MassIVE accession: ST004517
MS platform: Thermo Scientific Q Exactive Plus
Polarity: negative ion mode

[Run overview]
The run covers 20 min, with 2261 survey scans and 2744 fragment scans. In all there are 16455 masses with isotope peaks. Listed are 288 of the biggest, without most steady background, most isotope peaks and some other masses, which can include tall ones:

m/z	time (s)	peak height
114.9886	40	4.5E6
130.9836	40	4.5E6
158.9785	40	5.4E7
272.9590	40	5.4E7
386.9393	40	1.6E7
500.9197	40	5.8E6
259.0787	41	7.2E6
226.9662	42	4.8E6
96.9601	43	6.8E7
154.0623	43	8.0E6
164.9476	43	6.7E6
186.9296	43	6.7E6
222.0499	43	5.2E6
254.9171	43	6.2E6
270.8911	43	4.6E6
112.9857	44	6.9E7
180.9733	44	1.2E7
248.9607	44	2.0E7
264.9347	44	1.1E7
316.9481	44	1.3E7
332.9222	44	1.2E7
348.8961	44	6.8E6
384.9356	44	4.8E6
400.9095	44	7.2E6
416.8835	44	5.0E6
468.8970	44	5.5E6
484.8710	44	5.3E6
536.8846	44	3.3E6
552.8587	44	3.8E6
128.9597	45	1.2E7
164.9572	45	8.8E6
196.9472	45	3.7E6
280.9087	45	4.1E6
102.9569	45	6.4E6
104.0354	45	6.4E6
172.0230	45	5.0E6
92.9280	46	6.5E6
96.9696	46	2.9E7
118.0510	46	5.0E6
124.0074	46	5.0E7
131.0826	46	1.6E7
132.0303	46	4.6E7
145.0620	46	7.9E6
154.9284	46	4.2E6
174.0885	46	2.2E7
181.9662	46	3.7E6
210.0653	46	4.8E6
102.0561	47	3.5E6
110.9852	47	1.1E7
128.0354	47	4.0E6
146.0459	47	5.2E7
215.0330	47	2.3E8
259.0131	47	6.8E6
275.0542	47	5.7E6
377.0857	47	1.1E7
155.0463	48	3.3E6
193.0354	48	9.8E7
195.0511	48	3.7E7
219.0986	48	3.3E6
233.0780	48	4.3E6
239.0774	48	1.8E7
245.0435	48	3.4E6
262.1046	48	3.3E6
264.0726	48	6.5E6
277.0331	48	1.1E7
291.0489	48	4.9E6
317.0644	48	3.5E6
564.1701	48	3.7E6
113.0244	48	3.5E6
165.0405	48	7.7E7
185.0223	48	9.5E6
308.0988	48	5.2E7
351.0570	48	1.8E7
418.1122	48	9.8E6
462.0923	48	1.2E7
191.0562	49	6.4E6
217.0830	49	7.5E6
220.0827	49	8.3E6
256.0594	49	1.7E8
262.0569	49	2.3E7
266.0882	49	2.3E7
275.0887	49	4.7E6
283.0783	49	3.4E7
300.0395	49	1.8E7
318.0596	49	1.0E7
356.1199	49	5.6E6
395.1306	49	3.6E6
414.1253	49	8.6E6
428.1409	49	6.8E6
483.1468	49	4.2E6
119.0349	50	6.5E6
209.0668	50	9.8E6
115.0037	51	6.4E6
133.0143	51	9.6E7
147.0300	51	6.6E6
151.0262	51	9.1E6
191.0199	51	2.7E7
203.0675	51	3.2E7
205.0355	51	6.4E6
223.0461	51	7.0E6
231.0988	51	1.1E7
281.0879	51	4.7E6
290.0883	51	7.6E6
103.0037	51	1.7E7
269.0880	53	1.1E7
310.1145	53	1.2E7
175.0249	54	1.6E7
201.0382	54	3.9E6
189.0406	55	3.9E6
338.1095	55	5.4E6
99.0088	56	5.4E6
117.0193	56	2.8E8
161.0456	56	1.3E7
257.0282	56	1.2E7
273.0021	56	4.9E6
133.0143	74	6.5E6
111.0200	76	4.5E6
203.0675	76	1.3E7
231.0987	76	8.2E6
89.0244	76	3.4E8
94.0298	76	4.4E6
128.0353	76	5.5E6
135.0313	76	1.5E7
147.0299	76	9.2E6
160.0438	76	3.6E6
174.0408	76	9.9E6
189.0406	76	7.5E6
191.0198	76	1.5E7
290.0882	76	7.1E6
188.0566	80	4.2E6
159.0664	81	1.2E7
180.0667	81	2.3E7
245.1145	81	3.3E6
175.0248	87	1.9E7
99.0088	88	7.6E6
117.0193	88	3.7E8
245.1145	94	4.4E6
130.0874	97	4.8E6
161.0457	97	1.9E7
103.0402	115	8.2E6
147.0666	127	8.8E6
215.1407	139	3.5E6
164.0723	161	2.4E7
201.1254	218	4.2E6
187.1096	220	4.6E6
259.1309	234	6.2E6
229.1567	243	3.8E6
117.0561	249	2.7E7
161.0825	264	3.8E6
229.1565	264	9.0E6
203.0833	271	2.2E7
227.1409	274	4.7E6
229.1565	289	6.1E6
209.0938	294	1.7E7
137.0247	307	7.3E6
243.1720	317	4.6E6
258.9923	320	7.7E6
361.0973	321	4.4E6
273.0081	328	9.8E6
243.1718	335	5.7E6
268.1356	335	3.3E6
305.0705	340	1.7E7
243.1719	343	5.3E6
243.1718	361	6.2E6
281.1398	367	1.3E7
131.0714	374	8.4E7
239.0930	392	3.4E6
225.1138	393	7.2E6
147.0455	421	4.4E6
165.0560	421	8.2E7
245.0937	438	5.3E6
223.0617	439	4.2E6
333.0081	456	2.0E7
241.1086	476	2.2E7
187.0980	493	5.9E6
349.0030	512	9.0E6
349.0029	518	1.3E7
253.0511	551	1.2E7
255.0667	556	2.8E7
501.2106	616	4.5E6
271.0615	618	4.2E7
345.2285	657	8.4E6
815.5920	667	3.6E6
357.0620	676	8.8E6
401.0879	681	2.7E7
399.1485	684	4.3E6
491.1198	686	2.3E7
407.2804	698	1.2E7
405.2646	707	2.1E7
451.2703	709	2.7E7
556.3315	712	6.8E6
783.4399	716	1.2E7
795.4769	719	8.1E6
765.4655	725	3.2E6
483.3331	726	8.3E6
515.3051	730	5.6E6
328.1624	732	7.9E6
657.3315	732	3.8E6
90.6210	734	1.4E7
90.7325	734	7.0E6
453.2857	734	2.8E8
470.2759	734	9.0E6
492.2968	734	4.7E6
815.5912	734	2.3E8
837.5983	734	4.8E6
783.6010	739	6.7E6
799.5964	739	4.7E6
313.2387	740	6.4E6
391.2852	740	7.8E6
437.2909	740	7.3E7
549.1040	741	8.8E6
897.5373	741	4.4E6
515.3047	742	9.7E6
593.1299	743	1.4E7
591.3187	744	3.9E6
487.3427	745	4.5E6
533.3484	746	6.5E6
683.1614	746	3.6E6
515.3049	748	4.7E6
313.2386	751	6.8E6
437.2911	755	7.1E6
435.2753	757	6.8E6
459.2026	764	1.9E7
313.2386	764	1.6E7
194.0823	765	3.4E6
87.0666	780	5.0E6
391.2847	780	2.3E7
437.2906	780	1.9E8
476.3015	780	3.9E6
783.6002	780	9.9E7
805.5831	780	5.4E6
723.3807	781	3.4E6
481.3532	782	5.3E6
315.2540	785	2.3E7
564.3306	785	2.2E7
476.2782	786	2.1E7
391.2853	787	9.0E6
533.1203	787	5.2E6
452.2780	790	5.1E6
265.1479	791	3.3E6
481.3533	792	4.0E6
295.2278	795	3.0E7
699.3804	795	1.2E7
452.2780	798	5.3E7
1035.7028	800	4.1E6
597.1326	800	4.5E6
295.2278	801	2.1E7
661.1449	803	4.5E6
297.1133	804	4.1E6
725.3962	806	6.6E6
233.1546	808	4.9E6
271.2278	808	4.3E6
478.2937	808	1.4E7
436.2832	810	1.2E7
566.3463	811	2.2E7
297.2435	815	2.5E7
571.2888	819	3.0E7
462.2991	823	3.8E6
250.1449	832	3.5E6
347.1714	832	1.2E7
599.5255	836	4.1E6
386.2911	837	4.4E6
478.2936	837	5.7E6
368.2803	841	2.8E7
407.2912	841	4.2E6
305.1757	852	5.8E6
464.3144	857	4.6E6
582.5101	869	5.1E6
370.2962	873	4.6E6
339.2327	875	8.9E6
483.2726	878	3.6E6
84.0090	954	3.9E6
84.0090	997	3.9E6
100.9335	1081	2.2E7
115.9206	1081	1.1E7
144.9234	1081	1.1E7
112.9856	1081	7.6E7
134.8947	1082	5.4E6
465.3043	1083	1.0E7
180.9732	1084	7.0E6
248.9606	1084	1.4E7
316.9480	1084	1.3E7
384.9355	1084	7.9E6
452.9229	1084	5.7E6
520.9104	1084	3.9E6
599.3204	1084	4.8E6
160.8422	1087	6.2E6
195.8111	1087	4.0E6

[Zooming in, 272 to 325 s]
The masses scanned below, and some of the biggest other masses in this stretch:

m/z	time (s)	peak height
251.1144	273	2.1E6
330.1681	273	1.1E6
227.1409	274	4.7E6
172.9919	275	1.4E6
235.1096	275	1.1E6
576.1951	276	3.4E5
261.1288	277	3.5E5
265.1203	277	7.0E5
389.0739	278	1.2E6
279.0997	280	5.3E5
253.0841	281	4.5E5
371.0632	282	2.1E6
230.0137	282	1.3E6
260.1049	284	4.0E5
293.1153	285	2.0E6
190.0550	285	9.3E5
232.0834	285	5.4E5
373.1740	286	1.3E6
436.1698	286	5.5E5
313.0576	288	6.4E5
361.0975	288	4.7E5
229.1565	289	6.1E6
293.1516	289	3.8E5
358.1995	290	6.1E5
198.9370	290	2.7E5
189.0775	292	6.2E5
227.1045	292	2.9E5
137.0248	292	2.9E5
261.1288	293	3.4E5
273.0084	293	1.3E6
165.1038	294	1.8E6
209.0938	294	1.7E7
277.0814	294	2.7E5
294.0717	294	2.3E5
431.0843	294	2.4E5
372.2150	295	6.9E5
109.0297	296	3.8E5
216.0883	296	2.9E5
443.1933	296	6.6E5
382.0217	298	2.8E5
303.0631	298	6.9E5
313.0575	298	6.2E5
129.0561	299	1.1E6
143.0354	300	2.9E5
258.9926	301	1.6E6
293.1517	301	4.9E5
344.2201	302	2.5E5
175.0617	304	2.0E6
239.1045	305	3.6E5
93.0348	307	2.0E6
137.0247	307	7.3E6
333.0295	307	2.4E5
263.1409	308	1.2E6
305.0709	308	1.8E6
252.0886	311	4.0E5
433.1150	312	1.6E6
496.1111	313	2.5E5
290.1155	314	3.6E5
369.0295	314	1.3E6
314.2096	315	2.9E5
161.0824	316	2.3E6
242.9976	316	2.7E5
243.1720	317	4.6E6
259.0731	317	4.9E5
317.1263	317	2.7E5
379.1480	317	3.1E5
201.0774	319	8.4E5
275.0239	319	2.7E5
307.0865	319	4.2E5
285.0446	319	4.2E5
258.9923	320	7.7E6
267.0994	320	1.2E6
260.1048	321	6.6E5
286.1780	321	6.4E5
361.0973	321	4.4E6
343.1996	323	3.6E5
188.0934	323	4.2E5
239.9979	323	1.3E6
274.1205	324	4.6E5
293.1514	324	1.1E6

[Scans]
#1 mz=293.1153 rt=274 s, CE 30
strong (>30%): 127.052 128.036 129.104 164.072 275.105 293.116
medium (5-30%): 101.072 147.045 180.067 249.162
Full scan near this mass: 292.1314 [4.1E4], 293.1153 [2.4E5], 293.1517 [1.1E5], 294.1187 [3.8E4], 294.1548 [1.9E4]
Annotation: The ion is C14H17N2O5-. Likely class: Carboxylic acids and derivatives.
Annotated peaks: 101.072: C4H9N2O-; 127.052: C5H7N2O2-; 128.036: C5H6NO3-; 129.104: C6H13N2O-; 147.045: C9H7O2-; 164.072: C9H10NO2-; 180.067: C9H10NO3-; 275.105: C14H15N2O4- (loss of H2O); 293.116: precursor

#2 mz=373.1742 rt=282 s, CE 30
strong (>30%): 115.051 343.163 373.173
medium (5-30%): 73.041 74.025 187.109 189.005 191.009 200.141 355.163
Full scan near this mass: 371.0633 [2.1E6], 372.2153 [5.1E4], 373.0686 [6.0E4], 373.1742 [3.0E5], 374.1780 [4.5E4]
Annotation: Ion C15H25N4O7-, likely [M-H]- of C15H26N4O7; structure open. Likely class: Polypeptides.
Annotated peaks: 73.041: C2H5N2O-; 74.025: C2H4NO2-; 115.051: C4H7N2O2-; 187.109: C8H15N2O3-; 189.005: C6H5O7-; 200.141: C9H18N3O2-; 343.163: C14H23N4O6- (loss of CH2O); 355.163: C15H23N4O6- (loss of H2O); 373.173: precursor

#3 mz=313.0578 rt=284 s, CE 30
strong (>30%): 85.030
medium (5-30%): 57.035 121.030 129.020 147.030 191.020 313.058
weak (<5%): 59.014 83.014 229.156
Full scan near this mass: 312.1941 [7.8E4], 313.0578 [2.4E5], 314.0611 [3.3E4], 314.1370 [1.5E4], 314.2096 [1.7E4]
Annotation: Ion C13H13O9-, likely [M-H]- of C13H14O9; structure open. Likely class: Organooxygen compounds.
Annotated peaks: 57.035: C3H5O-; 85.030: C4H5O2-; 121.030: C7H5O2-; 129.020: C5H5O4-; 147.030: C5H7O5-; 191.020: C6H7O7-; 313.058: precursor
Ranked candidates for C13H14O9 [M-H]-: 2-benzoyloxy-3,4,5-trihydroxyhexanedioic acid, O=C(OC(C(=O)O)C(O)C(O)C(O)C(=O)O)c1ccccc1 (0.46); something else (0.54)

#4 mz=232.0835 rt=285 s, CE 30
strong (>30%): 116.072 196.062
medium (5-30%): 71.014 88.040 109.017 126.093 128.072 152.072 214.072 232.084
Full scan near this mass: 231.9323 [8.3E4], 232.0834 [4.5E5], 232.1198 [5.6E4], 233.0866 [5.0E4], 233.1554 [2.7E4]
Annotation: Likely CC(C)C(NC(=O)C(O)CC(=O)O)C(=O)O (C9H15NO6, [M-H]-). Likely class: Carboxylic acids and derivatives.
Annotated peaks: 71.014: C3H3O2-; 88.040: C3H6NO2-; 109.017: C5H3NO2-•; 116.072: C5H10NO2- (*NC(C(=O)O)C(C)C); 126.093: C7H12NO-; 128.072: C6H10NO2-; 152.072: C8H10NO2- (loss of CH4O4); 196.062: C9H10NO4- (loss of 2 H2O); 214.072: C9H12NO5- (loss of H2O); 232.084: precursor
Ranked candidates for C9H15NO6 [M-H]-: CC(C)C(NC(=O)C(O)CC(=O)O)C(=O)O (0.73); something else (0.27)

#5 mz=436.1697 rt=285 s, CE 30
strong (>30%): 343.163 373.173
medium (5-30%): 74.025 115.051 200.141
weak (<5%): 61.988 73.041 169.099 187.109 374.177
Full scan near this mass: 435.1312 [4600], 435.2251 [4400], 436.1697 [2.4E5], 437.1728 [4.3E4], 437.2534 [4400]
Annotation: Appears at about the same time as scan 2, and the two masses fit one molecule, C15H26N4O7, as [M-H]- there and [M+NO3]- here. Going by this scan only: Candidate ion formulas, none certain: C24H26N3O3S-, score 0.23. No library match.

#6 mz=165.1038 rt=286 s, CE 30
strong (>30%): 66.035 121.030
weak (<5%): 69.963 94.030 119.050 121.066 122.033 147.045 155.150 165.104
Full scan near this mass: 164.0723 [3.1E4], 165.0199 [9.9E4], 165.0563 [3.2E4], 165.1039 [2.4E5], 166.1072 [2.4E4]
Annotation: Ion C9H13N2O-, likely [M-H]- of C9H14N2O; structure open.
Annotated peaks: 66.035: C4H4N- (loss of C5H9NO); 94.030: C5H4NO- (loss of C4H9N); 165.104: precursor

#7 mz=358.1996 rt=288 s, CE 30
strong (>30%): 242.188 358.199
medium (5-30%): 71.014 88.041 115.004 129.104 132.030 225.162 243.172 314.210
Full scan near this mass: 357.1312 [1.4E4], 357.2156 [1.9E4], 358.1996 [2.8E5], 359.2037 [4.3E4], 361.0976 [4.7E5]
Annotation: The ion is C16H28N3O6-.
Annotated peaks: 71.014: C3H3O2-; 88.041: C3H6NO2-; 115.004: C4H3O4-; 129.104: C6H13N2O-; 132.030: C4H6NO4-; 225.162: C12H21N2O2-; 242.188: C12H24N3O2-; 243.172: C12H23N2O3-; 314.210: C15H28N3O4- (loss of CO2); 358.199: precursor

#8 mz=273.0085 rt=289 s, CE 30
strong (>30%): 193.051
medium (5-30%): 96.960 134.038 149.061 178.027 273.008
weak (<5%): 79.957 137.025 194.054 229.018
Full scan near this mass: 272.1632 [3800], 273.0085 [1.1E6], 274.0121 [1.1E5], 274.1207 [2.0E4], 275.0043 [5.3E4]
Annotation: Ion C10H9O7S-, likely [M-H]- of C10H10O7S; structure open. Likely class: Cinnamic acids and derivatives.
Annotated peaks: 96.960: HO4S-; 134.038: C8H6O2-•; 149.061: C9H9O2-; 178.027: C9H6O4-•; 193.051: C10H9O4- (loss of SO3); 273.008: precursor
Ranked candidates for C10H10O7S [M-H]-: ferulic acid 4-sulfate, COc1cc(C=CC(=O)O)ccc1OS(=O)(=O)O (0.48); Isoferulic acid 3-sulfate, COc1ccc(C=CC(=O)O)cc1OS(=O)(=O)O (0.09); something else (0.43)

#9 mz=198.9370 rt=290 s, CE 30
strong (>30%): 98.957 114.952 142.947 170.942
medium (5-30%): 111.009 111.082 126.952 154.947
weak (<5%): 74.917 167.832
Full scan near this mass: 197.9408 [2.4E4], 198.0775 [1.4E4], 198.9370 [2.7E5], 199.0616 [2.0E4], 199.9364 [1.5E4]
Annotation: Likely inorganic or metal-containing ion.

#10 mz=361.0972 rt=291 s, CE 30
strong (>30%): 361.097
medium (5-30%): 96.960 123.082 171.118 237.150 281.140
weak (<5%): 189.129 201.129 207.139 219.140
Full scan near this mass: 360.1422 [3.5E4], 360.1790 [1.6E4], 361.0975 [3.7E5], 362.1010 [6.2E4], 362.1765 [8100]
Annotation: Ion C15H21O8S-, likely [M-H]- of C15H22O8S; structure open.
Annotated peaks: 96.960: HO4S-; 123.082: C8H11O-; 171.118: C13H15-; 189.129: C13H17O-; 201.129: C14H17O-; 207.139: C13H19O2-; 219.140: C14H19O2-; 237.150: C14H21O3-; 281.140: C15H21O5- (loss of SO3); 361.097: precursor

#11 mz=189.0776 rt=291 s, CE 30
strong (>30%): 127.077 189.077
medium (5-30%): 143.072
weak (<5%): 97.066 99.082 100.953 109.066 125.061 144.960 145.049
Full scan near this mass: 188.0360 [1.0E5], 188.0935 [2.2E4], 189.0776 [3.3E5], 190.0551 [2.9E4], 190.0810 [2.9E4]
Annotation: The ion is C8H13O5-.
Annotated peaks: 97.066: C6H9O- (loss of C2H4O4); 99.082: C6H11O- (loss of C2H2O4); 109.066: C7H9O- (loss of CH4O4); 125.061: C7H9O2- (loss of CH2O2 + H2O); 127.077: C7H11O2- (loss of CH2O3); 143.072: C7H11O3- (loss of CH2O2); 189.077: precursor

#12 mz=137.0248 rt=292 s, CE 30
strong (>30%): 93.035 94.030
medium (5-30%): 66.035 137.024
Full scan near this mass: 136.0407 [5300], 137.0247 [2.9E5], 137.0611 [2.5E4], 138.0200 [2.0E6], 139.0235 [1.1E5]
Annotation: Ion C7H5O3-, likely [M-H]- of C7H6O3; structure open. Some main peaks are unassigned, so the spectrum may be mixed.

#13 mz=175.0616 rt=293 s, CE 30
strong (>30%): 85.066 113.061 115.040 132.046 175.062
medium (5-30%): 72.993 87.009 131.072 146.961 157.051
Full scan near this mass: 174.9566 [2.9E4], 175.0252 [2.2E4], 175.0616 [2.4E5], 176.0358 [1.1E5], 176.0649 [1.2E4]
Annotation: The ion is C7H11O5-. Likely class: Fatty Acyls.
Annotated peaks: 72.993: C2HO3-; 85.066: C5H9O- (loss of C2H2O4); 87.009: C3H3O3- (loss of C4H8O2); 113.061: C6H9O2- (loss of CH2O3); 115.040: C5H7O3- (loss of C2H4O2); 131.072: C6H11O3- (loss of CO2); 157.051: C7H9O4- (loss of H2O); 175.062: precursor

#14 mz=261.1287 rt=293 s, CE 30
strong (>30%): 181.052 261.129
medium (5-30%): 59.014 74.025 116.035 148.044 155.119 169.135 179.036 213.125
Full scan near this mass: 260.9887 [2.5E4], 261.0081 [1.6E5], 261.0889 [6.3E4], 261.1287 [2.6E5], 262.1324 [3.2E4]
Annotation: Neutral losses: CH4S to 213.125. No confident formula. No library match. The spectrum may be mixed.

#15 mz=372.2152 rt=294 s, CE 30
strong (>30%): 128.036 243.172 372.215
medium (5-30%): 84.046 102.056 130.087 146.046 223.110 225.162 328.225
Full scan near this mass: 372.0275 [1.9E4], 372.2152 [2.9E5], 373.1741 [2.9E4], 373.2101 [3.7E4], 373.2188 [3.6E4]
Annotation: The ion is C17H30N3O6-.
Annotated peaks: 84.046: C4H6NO-; 102.056: C4H8NO2-; 128.036: C5H6NO3-; 130.087: C6H12NO2-; 146.046: C5H8NO4-; 223.110: C11H15N2O3-; 225.162: C12H21N2O2-; 243.172: C12H23N2O3-; 328.225: C16H30N3O4- (loss of CO2); 372.215: precursor

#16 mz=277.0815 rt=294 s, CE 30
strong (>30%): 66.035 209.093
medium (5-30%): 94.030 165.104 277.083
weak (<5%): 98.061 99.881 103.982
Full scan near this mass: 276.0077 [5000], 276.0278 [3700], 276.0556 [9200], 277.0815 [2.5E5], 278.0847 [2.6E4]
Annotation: Best ion formula, uncertain: C11H14N2NaO5-. Another ion of the same compound would help confirm this.
Annotated peaks: 66.035: C4H4N-; 94.030: C5H4NO-; 165.104: C9H13N2O-; 209.093: C10H13N2O3- (loss of CHNaO2); 277.083: precursor

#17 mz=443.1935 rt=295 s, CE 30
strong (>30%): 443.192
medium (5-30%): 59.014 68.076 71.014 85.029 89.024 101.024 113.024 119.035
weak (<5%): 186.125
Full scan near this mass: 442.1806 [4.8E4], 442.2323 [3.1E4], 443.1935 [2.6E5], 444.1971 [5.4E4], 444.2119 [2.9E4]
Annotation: Ion C21H31O10-, likely [M-H]- of C21H32O10; structure open. Likely class: Prenol lipids.
Annotated peaks: 59.014: C2H3O2-; 71.014: C3H3O2-; 85.029: C4H5O2-; 89.024: C3H5O3-; 101.024: C4H5O3-; 113.024: C5H5O3-; 119.035: C4H7O4-; 443.192: precursor
Ranked candidates for C21H32O10 [M-H]-: dihydrophaseic acid 4-O-glucoside, CC(C=CC1(O)C2(C)COC1(C)CC(OC1OC(CO)C(O)C(O)C1O)C2)=CC(=O)O (0.16); something else (0.84)

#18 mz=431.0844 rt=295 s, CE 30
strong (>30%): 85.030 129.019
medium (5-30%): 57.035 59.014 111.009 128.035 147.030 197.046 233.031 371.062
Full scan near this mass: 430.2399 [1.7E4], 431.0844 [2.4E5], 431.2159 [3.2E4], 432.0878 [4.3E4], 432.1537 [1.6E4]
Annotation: Best ion formula, uncertain: C17H19O13-.
Annotated peaks: 57.035: C3H5O-; 59.014: C2H3O2-; 85.030: C4H5O2-; 111.009: C5H3O3-; 129.019: C5H5O4-; 147.030: C5H7O5-; 197.046: C9H9O5-; 233.031: C8H9O8-; 371.062: C15H15O11- (loss of C2H4O2)

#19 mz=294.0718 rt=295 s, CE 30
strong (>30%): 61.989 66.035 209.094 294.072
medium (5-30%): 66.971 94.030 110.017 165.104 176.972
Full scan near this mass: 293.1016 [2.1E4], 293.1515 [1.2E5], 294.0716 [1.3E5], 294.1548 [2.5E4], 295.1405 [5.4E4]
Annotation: No confident formula. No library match.

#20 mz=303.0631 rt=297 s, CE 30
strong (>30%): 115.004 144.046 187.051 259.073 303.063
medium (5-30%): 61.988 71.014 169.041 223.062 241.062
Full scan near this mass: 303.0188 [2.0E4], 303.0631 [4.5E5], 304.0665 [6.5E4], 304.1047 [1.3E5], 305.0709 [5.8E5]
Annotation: The ion is C14H11N2O6-. Likely class: Carboxylic acids and derivatives.
Annotated peaks: 71.014: C3H3O2-; 115.004: C4H3O4-; 144.046: C9H6NO-; 187.051: C10H7N2O2-; 241.062: C13H9N2O3- (loss of CH2O3); 259.073: C13H11N2O4- (loss of CO2); 303.063: precursor

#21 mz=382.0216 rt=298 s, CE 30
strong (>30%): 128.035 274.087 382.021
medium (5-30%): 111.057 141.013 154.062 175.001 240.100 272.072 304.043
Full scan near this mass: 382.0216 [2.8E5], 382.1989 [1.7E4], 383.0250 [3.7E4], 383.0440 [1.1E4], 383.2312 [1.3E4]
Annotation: No confident formula. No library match.

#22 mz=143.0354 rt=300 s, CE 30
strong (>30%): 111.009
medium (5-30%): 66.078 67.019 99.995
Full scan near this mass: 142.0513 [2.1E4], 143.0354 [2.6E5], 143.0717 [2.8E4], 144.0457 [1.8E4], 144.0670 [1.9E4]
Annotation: The ion is C6H7O4-.
Annotated peaks: 67.019: C4H3O- (loss of C2H4O3); 111.009: C5H3O3- (loss of CH4O)
Ranked candidates for C6H8O4 [M-H]-: 5-hydroxy-5-(methoxymethyl)furan-2-one, COCC1(O)C=CC(=O)O1 (0.28); Pentenomycin I, O=C1C=CC(O)C1(O)CO (0.09); C=C(CC(=O)OC)C(=O)O (0.09); something else (0.54)

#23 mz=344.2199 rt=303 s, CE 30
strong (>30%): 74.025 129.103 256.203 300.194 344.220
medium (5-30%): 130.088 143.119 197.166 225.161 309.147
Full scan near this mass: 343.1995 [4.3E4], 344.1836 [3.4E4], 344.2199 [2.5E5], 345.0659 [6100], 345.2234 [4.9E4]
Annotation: Ion C16H30N3O5-, likely [M-H]- of C16H31N3O5; structure open. Likely class: Polypeptides.
Annotated peaks: 74.025: C2H4NO2-; 129.103: C6H13N2O-; 130.088: C6H12NO2-; 143.119: C7H15N2O-; 197.166: C11H21N2O-; 225.161: C12H21N2O2-; 256.203: C13H26N3O2- (loss of C3H4O3); 300.194: C14H26N3O4- (loss of C2H4O); 344.220: precursor

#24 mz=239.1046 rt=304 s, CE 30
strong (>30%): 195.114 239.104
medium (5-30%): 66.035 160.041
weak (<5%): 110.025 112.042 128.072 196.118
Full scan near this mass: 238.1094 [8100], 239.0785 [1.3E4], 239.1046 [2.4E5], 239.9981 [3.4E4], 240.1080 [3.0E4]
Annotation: Ion C11H15N2O4-, likely [M-H]- of C11H16N2O4; structure open. Likely class: Carboxylic acids and derivatives.
Annotated peaks: 66.035: C4H4N-; 160.041: C9H6NO2-; 195.114: C10H15N2O2- (loss of CO2); 239.104: precursor
Ranked candidates for C11H16N2O4 [M-H]-: NC(CCCCn1cccc1C(=O)O)C(=O)O (in silico) (0.17); something else (0.83)

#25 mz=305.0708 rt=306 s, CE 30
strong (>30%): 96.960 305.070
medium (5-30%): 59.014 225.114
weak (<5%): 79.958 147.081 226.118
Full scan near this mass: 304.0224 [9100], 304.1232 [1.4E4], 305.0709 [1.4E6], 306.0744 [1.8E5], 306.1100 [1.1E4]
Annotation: Ion C12H17O7S-, likely [M-H]- of C12H18O7S; structure open.
Annotated peaks: 59.014: C2H3O2-; 96.960: HO4S-; 225.114: C12H17O4- (loss of SO3); 305.070: precursor

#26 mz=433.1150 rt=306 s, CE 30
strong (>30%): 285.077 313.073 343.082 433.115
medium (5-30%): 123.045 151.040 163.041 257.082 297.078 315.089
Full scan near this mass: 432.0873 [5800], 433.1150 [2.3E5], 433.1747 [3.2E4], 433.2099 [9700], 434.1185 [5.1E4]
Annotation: Ion C21H21O10-, likely [M-H]- of C21H22O10; structure open.
Annotated peaks: 123.045: C7H7O2-; 151.040: C8H7O3-; 163.041: C9H7O3-; 257.082: C15H13O4-; 285.077: C16H13O5-; 297.078: C17H13O5-; 313.073: C17H13O6-; 315.089: C17H15O6-; 343.082: C18H15O7- (loss of C3H6O3); 433.115: precursor

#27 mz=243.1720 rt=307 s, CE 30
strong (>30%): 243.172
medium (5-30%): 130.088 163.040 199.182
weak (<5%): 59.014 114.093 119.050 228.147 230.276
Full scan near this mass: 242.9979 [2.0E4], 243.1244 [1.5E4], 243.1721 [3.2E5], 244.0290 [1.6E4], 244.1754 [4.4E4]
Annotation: Ion C12H23N2O3-, likely [M-H]- of C12H24N2O3; structure open. Likely class: Carboxylic acids and derivatives.
Annotated peaks: 59.014: C2H3O2-; 114.093: C6H12NO-; 119.050: C8H7O-; 130.088: C6H12NO2-; 199.182: C11H23N2O- (loss of CO2); 243.172: precursor
Ranked candidates for C12H24N2O3 [M-H]-: H-Leu-Ile-OH, CCC(C)C(NC(=O)C(N)CC(C)C)C(=O)O (0.10); Isoleucylisoleucine, CCC(C)C(N)C(=O)NC(C(=O)O)C(C)CC (0.06); H-Ile-Leu-OH, CCC(C)C(N)C(=O)NC(CC(C)C)C(=O)O (0.05); Leucylleucine, CC(C)CC(N)C(=O)NC(CC(C)C)C(=O)O (0.04); something else (0.75)

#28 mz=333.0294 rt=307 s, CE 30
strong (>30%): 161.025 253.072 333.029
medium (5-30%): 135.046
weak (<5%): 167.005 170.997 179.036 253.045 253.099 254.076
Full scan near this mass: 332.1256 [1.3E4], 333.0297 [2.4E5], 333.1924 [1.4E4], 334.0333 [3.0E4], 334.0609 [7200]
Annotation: Ion C12H13O9S-, likely [M-H]- of C12H14O9S; structure open. Likely class: Cinnamic acids and derivatives.
Annotated peaks: 135.046: C8H7O2-; 161.025: C9H5O3-; 253.072: C12H13O6- (loss of SO3); 333.029: precursor

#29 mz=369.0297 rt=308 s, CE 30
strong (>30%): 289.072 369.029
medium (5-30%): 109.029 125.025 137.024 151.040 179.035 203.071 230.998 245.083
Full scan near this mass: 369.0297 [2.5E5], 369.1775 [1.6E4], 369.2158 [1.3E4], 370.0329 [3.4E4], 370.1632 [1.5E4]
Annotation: Tentatively Catechin 3'-sulfate, O=S(=O)(O)Oc1cc(C2Oc3cc(O)cc(O)c3CC2O)ccc1O or a related isomer (C15H14O9S, [M-H]-). Likely class: Flavonoids.
Annotated peaks: 109.029: C6H5O2-; 125.025: C6H5O3-; 137.024: C7H5O3-; 151.040: C8H7O3-; 179.035: C9H7O4-; 203.071: C12H11O3-; 230.998: C8H7O6S-; 245.083: C14H13O4-; 289.072: C15H13O6- (loss of SO3); 369.029: precursor

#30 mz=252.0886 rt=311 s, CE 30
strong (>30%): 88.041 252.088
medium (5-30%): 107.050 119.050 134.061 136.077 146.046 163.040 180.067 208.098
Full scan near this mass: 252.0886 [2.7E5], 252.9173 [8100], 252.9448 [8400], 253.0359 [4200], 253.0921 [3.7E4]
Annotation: N-Lactoyl-tyrosine (N-Lac-Tyr), C12H15NO5, [M-H]-, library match (level 2). SMILES CC(O)C(O)=NC(Cc1ccc(O)cc1)C(=O)O. Class: Organic acids and derivatives > Carboxylic acids and derivatives.
Annotated peaks: 88.041: C3H6NO2-; 107.050: C7H7O- (*Cc1ccc(O)cc1); 119.050: C8H7O-; 134.061: C8H8NO-; 136.077: C8H10NO-; 146.046: C5H8NO4- (*C(N=C(O)C(C)O)C(=O)O); 163.040: C9H7O3- (*C(Cc1ccc(O)cc1)C(=O)O); 180.067: C9H10NO3- (loss of C3H4O2); 208.098: C11H14NO3- (loss of CO2); 252.088: precursor

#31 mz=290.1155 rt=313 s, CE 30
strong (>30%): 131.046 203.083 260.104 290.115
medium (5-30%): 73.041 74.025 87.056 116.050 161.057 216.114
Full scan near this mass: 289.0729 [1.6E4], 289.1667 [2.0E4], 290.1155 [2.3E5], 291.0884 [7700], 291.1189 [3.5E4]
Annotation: Tentatively NC(CO)C(=O)NC(Cc1c[nH]c2ccccc12)C(=O)O or a related isomer (C14H17N3O4, [M-H]-). Likely class: Carboxylic acids and derivatives.
Annotated peaks: 73.041: C2H5N2O-; 74.025: C2H4NO2-; 87.056: C3H7N2O-; 116.050: C8H6N-; 131.046: C4H7N2O3-; 161.057: C5H9N2O4-; 203.083: C11H11N2O2- (loss of C3H5NO2); 216.114: C12H14N3O- (loss of C2H2O3); 260.104: C13H14N3O3- (loss of CH2O); 290.115: precursor

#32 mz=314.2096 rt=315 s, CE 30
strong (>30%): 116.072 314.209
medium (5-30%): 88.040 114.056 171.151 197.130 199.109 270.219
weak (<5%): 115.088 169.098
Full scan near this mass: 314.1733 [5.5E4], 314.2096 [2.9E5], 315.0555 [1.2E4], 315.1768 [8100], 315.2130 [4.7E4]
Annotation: Tentatively CC(C)C(N)C(=O)NC(C(=O)NC(C(=O)O)C(C)C)C(C)C or a related isomer (C15H29N3O4, [M-H]-). Likely class: Polypeptides.
Annotated peaks: 88.040: C3H6NO2-; 114.056: C5H8NO2-; 115.088: C5H11N2O-; 116.072: C5H10NO2-; 171.151: C9H19N2O-; 197.130: C10H17N2O2-; 199.109: C9H15N2O3-; 270.219: C14H28N3O2- (loss of CO2); 314.209: precursor

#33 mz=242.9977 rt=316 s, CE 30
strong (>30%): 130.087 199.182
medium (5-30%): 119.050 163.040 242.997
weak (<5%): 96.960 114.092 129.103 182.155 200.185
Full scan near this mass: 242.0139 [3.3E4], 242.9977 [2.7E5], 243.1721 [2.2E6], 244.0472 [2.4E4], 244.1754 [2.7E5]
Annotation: The ion is C9H7O6S-. This scan alone may not settle the call. The spectrum may be mixed.

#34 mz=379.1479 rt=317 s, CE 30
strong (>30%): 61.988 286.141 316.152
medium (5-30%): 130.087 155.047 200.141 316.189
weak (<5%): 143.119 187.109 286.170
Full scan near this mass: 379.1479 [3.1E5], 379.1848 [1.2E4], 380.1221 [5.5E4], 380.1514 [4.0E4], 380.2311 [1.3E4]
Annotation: Candidate ion formulas, none certain: C13H23N4O9-, score 0.85. Assuming C13H23N4O9-: fragments: 286.141 C12H20N3O5-, 200.141 C9H18N3O2-, 187.109 C8H15N2O3-, 155.047 C6H7N2O3-, 130.087 C6H12NO2-. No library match.

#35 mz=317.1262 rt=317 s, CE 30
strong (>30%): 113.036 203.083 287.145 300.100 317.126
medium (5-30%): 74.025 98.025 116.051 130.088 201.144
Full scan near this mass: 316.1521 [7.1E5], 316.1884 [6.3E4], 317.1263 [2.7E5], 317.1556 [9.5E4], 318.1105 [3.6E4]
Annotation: Tentatively Asn-Trp, NC(=O)CC(N)C(=O)NC(Cc1c[nH]c2ccccc12)C(=O)O or a related isomer (C15H18N4O4, [M-H]-). Likely class: Carboxylic acids and derivatives.
Annotated peaks: 74.025: C2H4NO2-; 98.025: C4H4NO2-; 113.036: C4H5N2O2-; 116.051: C8H6N-; 130.088: C6H12NO2-; 203.083: C11H11N2O2-; 300.100: C15H14N3O4- (loss of NH3); 317.126: precursor

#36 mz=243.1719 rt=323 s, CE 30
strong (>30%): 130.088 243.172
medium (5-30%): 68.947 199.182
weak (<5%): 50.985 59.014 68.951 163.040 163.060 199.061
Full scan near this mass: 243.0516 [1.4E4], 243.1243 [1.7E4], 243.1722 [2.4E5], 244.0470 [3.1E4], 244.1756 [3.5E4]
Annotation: Tentatively Leucylleucine, CC(C)CC(N)C(=O)NC(CC(C)C)C(=O)O or a related isomer (C12H24N2O3, [M-H]-). Likely class: Carboxylic acids and derivatives. This scan alone may not settle the call.
Annotated peaks: 59.014: C2H3O2-; 130.088: C6H12NO2-; 199.182: C11H23N2O- (loss of CO2); 243.172: precursor
Ranked candidates for C12H24N2O3 [M-H]-: Leucylleucine, CC(C)CC(N)C(=O)NC(CC(C)C)C(=O)O (0.15); H-Leu-Ile-OH, CCC(C)C(NC(=O)C(N)CC(C)C)C(=O)O (0.06); H-Ile-Leu-OH, CCC(C)C(N)C(=O)NC(CC(C)C)C(=O)O (0.04); Isoleucylisoleucine, CCC(C)C(N)C(=O)NC(C(=O)O)C(C)CC (0.03); something else (0.72)

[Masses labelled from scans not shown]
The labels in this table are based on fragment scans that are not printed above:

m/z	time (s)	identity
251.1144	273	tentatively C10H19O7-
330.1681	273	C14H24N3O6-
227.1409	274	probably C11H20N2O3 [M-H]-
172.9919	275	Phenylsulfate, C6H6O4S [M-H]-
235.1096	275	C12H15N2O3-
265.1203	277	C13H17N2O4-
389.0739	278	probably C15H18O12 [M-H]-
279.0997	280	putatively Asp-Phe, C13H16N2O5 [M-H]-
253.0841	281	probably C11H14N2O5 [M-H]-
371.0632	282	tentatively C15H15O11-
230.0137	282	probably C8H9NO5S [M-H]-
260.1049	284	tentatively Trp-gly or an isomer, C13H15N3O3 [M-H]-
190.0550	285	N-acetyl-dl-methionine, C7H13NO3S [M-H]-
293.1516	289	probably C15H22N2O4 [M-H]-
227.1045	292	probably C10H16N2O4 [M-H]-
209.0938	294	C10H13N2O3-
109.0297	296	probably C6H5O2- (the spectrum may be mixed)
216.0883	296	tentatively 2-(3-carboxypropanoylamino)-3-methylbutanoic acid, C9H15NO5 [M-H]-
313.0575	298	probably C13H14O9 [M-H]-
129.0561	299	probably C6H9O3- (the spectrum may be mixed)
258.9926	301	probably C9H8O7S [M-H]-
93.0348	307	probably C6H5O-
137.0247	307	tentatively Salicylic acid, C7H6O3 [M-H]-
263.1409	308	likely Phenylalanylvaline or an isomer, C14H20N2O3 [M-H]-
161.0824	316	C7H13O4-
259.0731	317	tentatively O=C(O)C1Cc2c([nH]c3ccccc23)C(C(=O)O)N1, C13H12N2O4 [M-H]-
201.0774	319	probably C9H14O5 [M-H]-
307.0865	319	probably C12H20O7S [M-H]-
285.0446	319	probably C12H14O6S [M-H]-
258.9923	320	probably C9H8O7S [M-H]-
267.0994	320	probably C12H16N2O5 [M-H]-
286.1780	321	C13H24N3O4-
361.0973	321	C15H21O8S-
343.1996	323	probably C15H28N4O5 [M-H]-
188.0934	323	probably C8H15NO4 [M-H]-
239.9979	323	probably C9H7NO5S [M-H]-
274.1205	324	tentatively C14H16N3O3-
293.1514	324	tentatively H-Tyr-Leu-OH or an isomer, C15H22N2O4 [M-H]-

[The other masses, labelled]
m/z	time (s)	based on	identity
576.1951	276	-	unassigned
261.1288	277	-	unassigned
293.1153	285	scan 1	C14H17N2O5-
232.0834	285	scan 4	likely CC(C)C(NC(=O)C(O)CC(=O)O)C(=O)O, C9H15NO6 [M-H]-
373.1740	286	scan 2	probably C15H26N4O7 [M-H]-
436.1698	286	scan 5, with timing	probably [M+NO3]- of the molecule that gives 373.1740 (C15H26N4O7)
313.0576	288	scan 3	probably C13H14O9 [M-H]-
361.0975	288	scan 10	probably C15H22O8S [M-H]-
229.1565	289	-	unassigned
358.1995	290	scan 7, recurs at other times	C16H28N3O6- (perhaps background, or a peak's tail)
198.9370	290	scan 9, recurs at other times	probably an inorganic or metal-containing ion (perhaps background, or a peak's tail)
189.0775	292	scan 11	C8H13O5-
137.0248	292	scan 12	probably C7H6O3 [M-H]- (the spectrum may be mixed)
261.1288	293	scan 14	unassigned
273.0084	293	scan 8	probably C10H10O7S [M-H]-
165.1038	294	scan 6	probably C9H14N2O [M-H]-
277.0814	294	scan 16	tentatively C11H14N2NaO5-
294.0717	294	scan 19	unassigned
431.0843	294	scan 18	tentatively C17H19O13-
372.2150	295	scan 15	C17H30N3O6-
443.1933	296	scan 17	probably C21H32O10 [M-H]-
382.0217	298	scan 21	unassigned
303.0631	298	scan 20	C14H11N2O6-
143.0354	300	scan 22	C6H7O4-
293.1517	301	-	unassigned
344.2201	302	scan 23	probably C16H31N3O5 [M-H]-
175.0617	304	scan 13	C7H11O5-
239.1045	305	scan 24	probably C11H16N2O4 [M-H]-
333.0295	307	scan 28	probably C12H14O9S [M-H]-
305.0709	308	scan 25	probably C12H18O7S [M-H]-
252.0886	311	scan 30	putatively N-Lactoyl-tyrosine (N-Lac-Tyr), C12H15NO5 [M-H]-
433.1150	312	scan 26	probably C21H22O10 [M-H]-
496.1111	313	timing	probably [M+NO3]- of the molecule that gives 433.1150 (C21H22O10)
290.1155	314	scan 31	tentatively NC(CO)C(=O)NC(Cc1c[nH]c2ccccc12)C(=O)O or an isomer, C14H17N3O4 [M-H]-
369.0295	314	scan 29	tentatively Catechin 3'-sulfate or an isomer, C15H14O9S [M-H]-
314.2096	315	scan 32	tentatively CC(C)C(N)C(=O)NC(C(=O)NC(C(=O)O)C(C)C)C(C)C or an isomer, C15H29N3O4 [M-H]-
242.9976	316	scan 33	probably C9H7O6S- (the spectrum may be mixed)
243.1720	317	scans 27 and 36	tentatively Leucylleucine or an isomer, C12H24N2O3 [M-H]-
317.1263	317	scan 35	tentatively Asn-Trp or an isomer, C15H18N4O4 [M-H]-
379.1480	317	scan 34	unassigned
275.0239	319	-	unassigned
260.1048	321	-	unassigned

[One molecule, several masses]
- At 286 s, 2 masses probably come from one molecule, C15H26N4O7: 373.1740 [M-H]- and 436.1698 [M+NO3]-.
- At 312 s, 2 masses probably come from one molecule, C21H22O10: 433.1150 [M-H]- and 496.1111 [M+NO3]-.